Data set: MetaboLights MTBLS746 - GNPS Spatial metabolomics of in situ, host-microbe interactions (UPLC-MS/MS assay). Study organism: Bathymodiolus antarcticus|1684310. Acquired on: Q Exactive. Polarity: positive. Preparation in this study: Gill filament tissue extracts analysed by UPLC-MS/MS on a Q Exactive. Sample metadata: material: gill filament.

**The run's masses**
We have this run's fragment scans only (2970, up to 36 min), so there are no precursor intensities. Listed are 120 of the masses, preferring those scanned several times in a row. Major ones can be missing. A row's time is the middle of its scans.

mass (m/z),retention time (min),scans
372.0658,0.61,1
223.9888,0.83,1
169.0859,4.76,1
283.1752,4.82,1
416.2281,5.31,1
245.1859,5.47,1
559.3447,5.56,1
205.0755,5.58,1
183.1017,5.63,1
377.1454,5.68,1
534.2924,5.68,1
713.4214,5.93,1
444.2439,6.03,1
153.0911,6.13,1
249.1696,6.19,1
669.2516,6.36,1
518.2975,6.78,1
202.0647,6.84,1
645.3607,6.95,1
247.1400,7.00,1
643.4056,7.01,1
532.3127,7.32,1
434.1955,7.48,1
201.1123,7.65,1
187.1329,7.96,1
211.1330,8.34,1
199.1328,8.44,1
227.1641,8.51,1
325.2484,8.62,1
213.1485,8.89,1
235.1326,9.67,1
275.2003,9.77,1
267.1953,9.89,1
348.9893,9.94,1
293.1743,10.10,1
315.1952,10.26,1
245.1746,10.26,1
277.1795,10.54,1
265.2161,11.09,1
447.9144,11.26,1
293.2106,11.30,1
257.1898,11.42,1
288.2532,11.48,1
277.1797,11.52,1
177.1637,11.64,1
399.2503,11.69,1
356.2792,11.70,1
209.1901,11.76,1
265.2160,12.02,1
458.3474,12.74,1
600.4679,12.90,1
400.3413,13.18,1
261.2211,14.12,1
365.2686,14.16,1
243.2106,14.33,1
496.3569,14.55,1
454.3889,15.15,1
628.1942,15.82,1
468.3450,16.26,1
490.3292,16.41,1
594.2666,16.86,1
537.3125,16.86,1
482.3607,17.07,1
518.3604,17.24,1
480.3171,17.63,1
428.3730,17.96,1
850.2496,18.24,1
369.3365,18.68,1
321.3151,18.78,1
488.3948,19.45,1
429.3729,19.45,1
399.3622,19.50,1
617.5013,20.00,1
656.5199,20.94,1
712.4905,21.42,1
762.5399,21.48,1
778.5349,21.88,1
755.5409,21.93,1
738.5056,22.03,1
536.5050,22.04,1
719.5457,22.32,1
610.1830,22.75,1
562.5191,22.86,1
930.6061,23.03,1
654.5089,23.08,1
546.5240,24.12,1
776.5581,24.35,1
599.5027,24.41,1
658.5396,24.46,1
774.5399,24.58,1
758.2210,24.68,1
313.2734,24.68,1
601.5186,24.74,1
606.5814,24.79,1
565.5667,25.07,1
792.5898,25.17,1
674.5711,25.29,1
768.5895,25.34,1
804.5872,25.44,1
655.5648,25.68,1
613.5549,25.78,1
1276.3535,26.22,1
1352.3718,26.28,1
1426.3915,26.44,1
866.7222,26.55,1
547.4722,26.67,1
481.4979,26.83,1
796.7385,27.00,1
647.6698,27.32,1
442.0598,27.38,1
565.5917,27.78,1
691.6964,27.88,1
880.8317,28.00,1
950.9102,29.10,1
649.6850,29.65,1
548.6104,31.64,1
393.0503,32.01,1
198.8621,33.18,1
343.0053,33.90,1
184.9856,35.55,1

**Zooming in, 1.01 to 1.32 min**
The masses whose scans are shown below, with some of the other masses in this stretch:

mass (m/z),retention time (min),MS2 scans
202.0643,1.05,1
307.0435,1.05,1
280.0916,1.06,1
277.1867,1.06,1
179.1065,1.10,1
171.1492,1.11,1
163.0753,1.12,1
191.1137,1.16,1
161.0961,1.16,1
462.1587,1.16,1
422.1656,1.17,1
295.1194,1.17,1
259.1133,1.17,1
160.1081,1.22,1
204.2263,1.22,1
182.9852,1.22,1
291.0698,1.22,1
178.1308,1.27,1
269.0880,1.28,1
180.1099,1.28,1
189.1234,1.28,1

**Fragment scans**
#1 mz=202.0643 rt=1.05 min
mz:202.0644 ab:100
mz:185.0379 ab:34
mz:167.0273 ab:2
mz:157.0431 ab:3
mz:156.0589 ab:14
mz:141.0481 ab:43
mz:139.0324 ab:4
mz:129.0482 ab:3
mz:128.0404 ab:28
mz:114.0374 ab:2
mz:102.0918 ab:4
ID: Tentatively Ovothiol A, Cn1cnc(S)c1CC(N)C(=O)O or a related isomer (C7H11N3O2S, [M+H]+). Estimated probability 0.51.
Ranked candidates for C7H11N3O2S [M+H]+: Ovothiol A, Cn1cnc(S)c1CC(N)C(=O)O, p=33% | Cn1cnc(CC(N)C(=O)O)c1S, p=9% | Cn1c(CC(N)C(=O)O)c[nH]c1=S, p=5% | none of these, p=53%
Peak formulas, by exact mass: 102.0918: C5H12NO+ (C2N2OS lost) | 114.0374: C5H8NS+ (C2H4N2O2 lost) | 129.0482: C5H9N2S+ (C2H3NO2 lost) | 139.0324: C6H7N2S+ (CH5NO2 lost) | 141.0481: C6H9N2S+ (CH3NO2 lost) | 156.0589: C6H10N3S+ (CH2O2 lost) | 157.0431: C6H9N2OS+ (CH3NO lost) | 167.0273: C7H7N2OS+ (H2O + NH3 lost) | 185.0379: C7H9N2O2S+ (NH3 lost) | 202.0644: C7H12N3O2S+ (precursor)

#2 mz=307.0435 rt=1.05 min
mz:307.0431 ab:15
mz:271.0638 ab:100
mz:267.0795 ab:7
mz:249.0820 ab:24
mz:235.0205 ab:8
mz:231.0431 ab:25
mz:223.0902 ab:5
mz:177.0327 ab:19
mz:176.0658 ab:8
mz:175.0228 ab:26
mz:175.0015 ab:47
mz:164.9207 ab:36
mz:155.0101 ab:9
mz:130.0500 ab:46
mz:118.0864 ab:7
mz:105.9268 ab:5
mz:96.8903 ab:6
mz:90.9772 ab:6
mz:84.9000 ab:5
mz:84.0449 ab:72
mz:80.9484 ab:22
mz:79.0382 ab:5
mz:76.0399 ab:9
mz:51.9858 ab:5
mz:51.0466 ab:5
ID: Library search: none. No formula scored well. Mass differences fit C5H8O4 to 175.0015. By mass alone: 130.0500 C5H8NO3+, 84.0449 C4H6NO+, 76.0399 C2H6NO2+. Possible markers: 84.0449 (glutamate or glutamine fragment).

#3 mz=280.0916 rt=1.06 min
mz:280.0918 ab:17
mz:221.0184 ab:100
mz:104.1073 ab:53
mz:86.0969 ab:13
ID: Best structure, with high confidence: Glycero-3-phosphocholine, C[N+](C)(C)CCOP(=O)([O-])OCC(O)CO (C8H20NO6P, [M+Na]+). Estimated probability 0.98.
Ranked candidates for C8H20NO6P [M+Na]+: Glycero-3-phosphocholine, C[N+](C)(C)CCOP(=O)([O-])OCC(O)CO, p=98% | none of these, p=2%
Peak formulas, by exact mass: 86.0969: C5H12N+ | 104.1073: C5H14NO+ choline | 221.0184: C5H11NaO6P+ (C3H9N lost) | 280.0918: C8H20NNaO6P+ (precursor)

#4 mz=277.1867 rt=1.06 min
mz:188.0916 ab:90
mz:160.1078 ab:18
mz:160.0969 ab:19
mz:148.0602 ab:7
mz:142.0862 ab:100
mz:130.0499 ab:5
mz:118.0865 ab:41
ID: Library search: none. No formula scored well. By mass alone: 160.0969 C7H14NO3+, 142.0862 C7H12NO2+, 130.0499 C5H8NO3+, 118.0865 C5H12NO2+.

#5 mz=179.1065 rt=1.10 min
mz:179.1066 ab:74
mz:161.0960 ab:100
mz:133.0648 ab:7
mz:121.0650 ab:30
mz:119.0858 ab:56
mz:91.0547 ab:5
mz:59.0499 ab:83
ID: Ion C11H15O2+, likely [M+H]+ of C11H14O2; structure open. Estimated probability 0.96.
Ranked candidates for C11H14O2 [M+H]+: 1-[4-(2-hydroxypropan-2-yl)phenyl]ethanone, CC(=O)c1ccc(C(C)(C)O)cc1, p=31% | 1-[3-(2-hydroxypropan-2-yl)phenyl]ethanone, CC(=O)c1cccc(C(C)(C)O)c1, p=8% | none of these, p=61%
Peak formulas, by exact mass: 59.0499: C3H7O+ | 91.0547: C7H7+ (C4H8O2 lost) | 119.0858: C9H11+ (C2H4O2 lost) | 121.0650: C8H9O+ (C3H6O lost) | 133.0648: C9H9O+ (C2H6O lost) | 161.0960: C11H13O+ (H2O lost) | 179.1066: C11H15O2+ (precursor)

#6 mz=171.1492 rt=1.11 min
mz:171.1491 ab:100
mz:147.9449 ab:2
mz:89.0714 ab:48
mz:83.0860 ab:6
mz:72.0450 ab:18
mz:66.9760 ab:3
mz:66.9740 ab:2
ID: Ion C9H19N2O+, likely [M+H]+ of C9H18N2O; structure open. Estimated probability 0.89.
Ranked candidates for C9H18N2O [M+H]+: 3-Cyclohexyl-1,1-dimethylurea, CN(C)C(=O)NC1CCCCC1, p=14% | none of these, p=86%
Peak formulas, by exact mass: 72.0450: C3H6NO+ (C6H13N lost) | 83.0860: C6H11+ (C3H8N2O lost) | 89.0714: C3H9N2O+ (C6H10 lost) | 171.1491: C9H19N2O+ (precursor)

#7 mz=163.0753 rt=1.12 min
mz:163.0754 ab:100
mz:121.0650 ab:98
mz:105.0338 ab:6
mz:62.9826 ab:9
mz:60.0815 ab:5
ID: Ion C10H11O2+, likely [M+H]+ of C10H10O2; structure open. Estimated probability 0.71.
Peak formulas, by exact mass: 105.0338: C7H5O+ (C3H6O lost) | 121.0650: C8H9O+ (C2H2O lost) | 163.0754: C10H11O2+ (precursor)

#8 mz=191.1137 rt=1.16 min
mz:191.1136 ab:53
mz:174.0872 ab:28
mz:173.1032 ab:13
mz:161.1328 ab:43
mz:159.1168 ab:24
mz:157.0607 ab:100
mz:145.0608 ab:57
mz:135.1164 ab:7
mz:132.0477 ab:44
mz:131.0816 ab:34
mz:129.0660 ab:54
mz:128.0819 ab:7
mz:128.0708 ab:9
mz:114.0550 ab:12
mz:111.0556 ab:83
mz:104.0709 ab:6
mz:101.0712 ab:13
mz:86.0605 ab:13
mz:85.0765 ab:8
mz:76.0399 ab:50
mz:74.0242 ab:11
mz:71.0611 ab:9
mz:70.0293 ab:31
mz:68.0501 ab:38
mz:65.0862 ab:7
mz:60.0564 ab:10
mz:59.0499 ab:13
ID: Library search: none. No formula scored well. Mass differences fit NH3 to 174.0872, H2O to 173.1032. By mass alone: 145.0608 C5H9N2O3+, 131.0816 C5H11N2O2+, 129.0660 C5H9N2O2+, 128.0819 C5H10N3O+, 114.0550 C5H8NO2+, 104.0709 C4H10NO2+, 101.0712 C4H9N2O+, 86.0605 C4H8NO+, 85.0765 C4H9N2+, 76.0399 C2H6NO2+, 74.0242 C2H4NO2+, 70.0293 C3H4NO+.

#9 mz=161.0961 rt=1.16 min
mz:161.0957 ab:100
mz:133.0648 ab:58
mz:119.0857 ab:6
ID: Ion formula C11H13O+; adduct and structure open. Estimated probability 1.00.
Peak formulas, by exact mass: 119.0857: C9H11+ (C2H2O lost) | 133.0648: C9H9O+ (C2H4 lost) | 161.0957: C11H13O+ (precursor)

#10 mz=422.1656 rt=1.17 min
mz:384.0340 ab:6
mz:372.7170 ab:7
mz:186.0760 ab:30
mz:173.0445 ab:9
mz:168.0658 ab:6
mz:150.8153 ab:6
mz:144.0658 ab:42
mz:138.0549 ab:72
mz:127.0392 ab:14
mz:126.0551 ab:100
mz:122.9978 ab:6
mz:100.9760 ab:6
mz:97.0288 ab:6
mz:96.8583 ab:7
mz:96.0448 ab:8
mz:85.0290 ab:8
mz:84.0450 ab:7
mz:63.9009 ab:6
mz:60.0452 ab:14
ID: Tentative composition C17H28NO11+. Estimated probability 0.85. Likely class: Organooxygen compounds.
Peak formulas, by exact mass: 60.0452: C2H6NO+ | 84.0450: C4H6NO+ | 85.0290: C4H5O2+ | 96.0448: C5H6NO+ | 97.0288: C5H5O2+ | 126.0551: C6H8NO2+ | 127.0392: C6H7O3+ | 138.0549: C7H8NO2+ | 144.0658: C6H10NO3+ | 168.0658: C8H10NO3+ | 173.0445: C7H9O5+ | 186.0760: C8H12NO4+

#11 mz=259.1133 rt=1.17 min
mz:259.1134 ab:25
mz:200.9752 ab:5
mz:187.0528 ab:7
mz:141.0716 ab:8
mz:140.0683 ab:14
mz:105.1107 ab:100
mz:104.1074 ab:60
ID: Tentative composition C8H21NO6P+. The selected precursor is its M+1 isotope peak.

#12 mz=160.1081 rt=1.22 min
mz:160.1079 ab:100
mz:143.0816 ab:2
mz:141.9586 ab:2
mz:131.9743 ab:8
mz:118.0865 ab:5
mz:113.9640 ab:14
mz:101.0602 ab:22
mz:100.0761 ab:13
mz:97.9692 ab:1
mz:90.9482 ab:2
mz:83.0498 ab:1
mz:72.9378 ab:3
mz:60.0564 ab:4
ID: Ion C6H14N3O2+, likely [M+H]+ of C6H13N3O2; structure open. Estimated probability 0.93.
Ranked candidates for C6H13N3O2 [M+H]+: delta-guanidinovaleric acid, N=C(N)NCCCCC(=O)O, p=49% | none of these, p=51%
Peak formulas, by exact mass: 83.0498: C5H7O+ (CH7N3O lost) | 100.0761: C5H10NO+ (CH4N2O lost) | 101.0602: C5H9O2+ (CH5N3 lost) | 118.0865: C5H12NO2+ (CH2N2 lost) | 143.0816: C6H11N2O2+ (NH3 lost) | 160.1079: C6H14N3O2+ (precursor)

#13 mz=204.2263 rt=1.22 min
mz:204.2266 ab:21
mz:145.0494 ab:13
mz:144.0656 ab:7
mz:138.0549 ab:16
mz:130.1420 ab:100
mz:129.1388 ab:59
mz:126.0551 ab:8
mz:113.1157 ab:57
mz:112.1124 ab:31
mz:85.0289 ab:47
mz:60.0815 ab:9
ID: Ion formula C10H27N4+; adduct and structure open. The selected precursor is its M+1 isotope peak.

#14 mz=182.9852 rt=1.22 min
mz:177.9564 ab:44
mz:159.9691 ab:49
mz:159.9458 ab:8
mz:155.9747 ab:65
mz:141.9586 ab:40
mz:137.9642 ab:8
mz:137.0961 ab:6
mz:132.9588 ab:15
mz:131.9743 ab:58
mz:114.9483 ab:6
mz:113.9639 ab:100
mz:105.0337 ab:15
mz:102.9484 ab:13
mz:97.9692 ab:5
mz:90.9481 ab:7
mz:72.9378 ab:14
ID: Likely inorganic or metal-containing ion. Estimated probability 0.80.

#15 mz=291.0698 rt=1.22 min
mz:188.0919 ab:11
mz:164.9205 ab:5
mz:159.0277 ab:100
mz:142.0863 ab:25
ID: [M+Na]+ of C10H12N4O5, probably Inosine, O=c1nc[nH]c2c1ncn2C1OC(CO)C(O)C1O. This ion alone may not settle the call. Estimated probability 0.73.
Peak formulas, by exact mass: 142.0863: C7H12NO2+ | 159.0277: C5H4N4NaO+

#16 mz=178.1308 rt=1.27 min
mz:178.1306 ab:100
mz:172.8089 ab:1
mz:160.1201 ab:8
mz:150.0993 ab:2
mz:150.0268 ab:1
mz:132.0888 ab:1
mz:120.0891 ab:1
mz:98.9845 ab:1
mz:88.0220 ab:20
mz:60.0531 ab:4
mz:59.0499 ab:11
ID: Ion formula C12H17O+; adduct and structure open. The selected precursor is its M+1 isotope peak.

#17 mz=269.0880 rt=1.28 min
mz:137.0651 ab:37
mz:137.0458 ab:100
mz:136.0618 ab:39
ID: Comes out with scan 15, and the two masses fit one molecule, C10H12N4O5, as [M+Na]+ there and [M+H]+ here. [M+H]+ of C10H12N4O5, probably Inosine, O=c1nc[nH]c2c1ncn2C1OC(CO)C(O)C1O. Estimated probability 0.78. Likely class: Purine nucleosides.
Ranked candidates for C10H12N4O5 [M+H]+: Inosine, O=c1nc[nH]c2c1ncn2C1OC(CO)C(O)C1O, p=78% | Allopurinol riboside, OCC1OC(n2ncc3c(O)ncnc32)C(O)C1O, p=12% | none of these, p=10%
Peak formulas, by exact mass: 136.0618: C4H10NO4+ | 137.0458: C5H5N4O+

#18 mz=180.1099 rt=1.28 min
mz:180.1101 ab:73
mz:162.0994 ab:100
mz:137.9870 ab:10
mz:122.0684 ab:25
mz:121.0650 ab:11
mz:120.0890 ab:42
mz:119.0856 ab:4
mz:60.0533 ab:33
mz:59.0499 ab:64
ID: Ion formula C11H15O2+; adduct and structure open. The selected precursor is its M+1 isotope peak.

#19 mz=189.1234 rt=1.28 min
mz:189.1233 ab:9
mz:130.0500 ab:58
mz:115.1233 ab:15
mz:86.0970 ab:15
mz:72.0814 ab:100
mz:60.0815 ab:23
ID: Ion C8H17N2O3+, likely [M+H]+ of C8H16N2O3; structure open. Estimated probability 0.83.
Ranked candidates for C8H16N2O3 [M+H]+: Val-L-Ala, CC(NC(=O)C(N)C(C)C)C(=O)O, p=9% | Ala-Val, CC(N)C(=O)NC(C(=O)O)C(C)C, p=4% | none of these, p=87%
Peak formulas, by exact mass: 60.0815: C3H10N+ | 72.0814: C4H10N+ | 86.0970: C5H12N+ | 115.1233: C6H15N2+ (C2H2O3 lost) | 130.0500: C5H8NO3+ (C3H9N lost) | 189.1233: C8H17N2O3+ (precursor)

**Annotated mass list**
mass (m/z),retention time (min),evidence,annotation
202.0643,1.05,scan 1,"tentatively Ovothiol A or an isomer, C7H11N3O2S [M+H]+"
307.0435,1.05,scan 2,unknown
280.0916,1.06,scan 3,"Glycero-3-phosphocholine, C8H20NO6P [M+Na]+"
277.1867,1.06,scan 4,unknown
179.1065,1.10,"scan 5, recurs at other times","probably C11H14O2 [M+H]+ (perhaps background, or a peak's tail)"
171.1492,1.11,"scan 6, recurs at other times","probably C9H18N2O [M+H]+ (perhaps background, or a peak's tail)"
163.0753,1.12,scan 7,probably C10H10O2 [M+H]+
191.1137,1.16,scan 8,unknown
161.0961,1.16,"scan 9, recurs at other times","C11H13O+ (perhaps background, or a peak's tail)"
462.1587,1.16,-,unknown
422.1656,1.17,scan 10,tentatively C17H28NO11+
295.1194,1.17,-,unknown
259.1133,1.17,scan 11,perhaps an isotope peak of C8H21NO6P+
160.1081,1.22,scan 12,probably C6H13N3O2 [M+H]+
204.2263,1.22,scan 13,perhaps an isotope peak of C10H27N4+
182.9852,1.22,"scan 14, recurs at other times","probably an inorganic or metal-containing ion (perhaps background, or a peak's tail)"
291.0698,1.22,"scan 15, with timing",probably [M+Na]+ of the molecule that gives 269.0880 (likely Inosine)
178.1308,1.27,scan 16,perhaps an isotope peak of C12H17O+
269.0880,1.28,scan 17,"likely Inosine, C10H12N4O5 [M+H]+"
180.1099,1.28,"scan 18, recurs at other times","perhaps an isotope peak of C11H15O2+ (perhaps background, or a peak's tail)"
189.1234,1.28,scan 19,probably C8H16N2O3 [M+H]+

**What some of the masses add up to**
- At 1.28 min, 2 masses probably come from one molecule, likely Inosine (C10H12N4O5): 269.0880 [M+H]+ and 291.0698 [M+Na]+.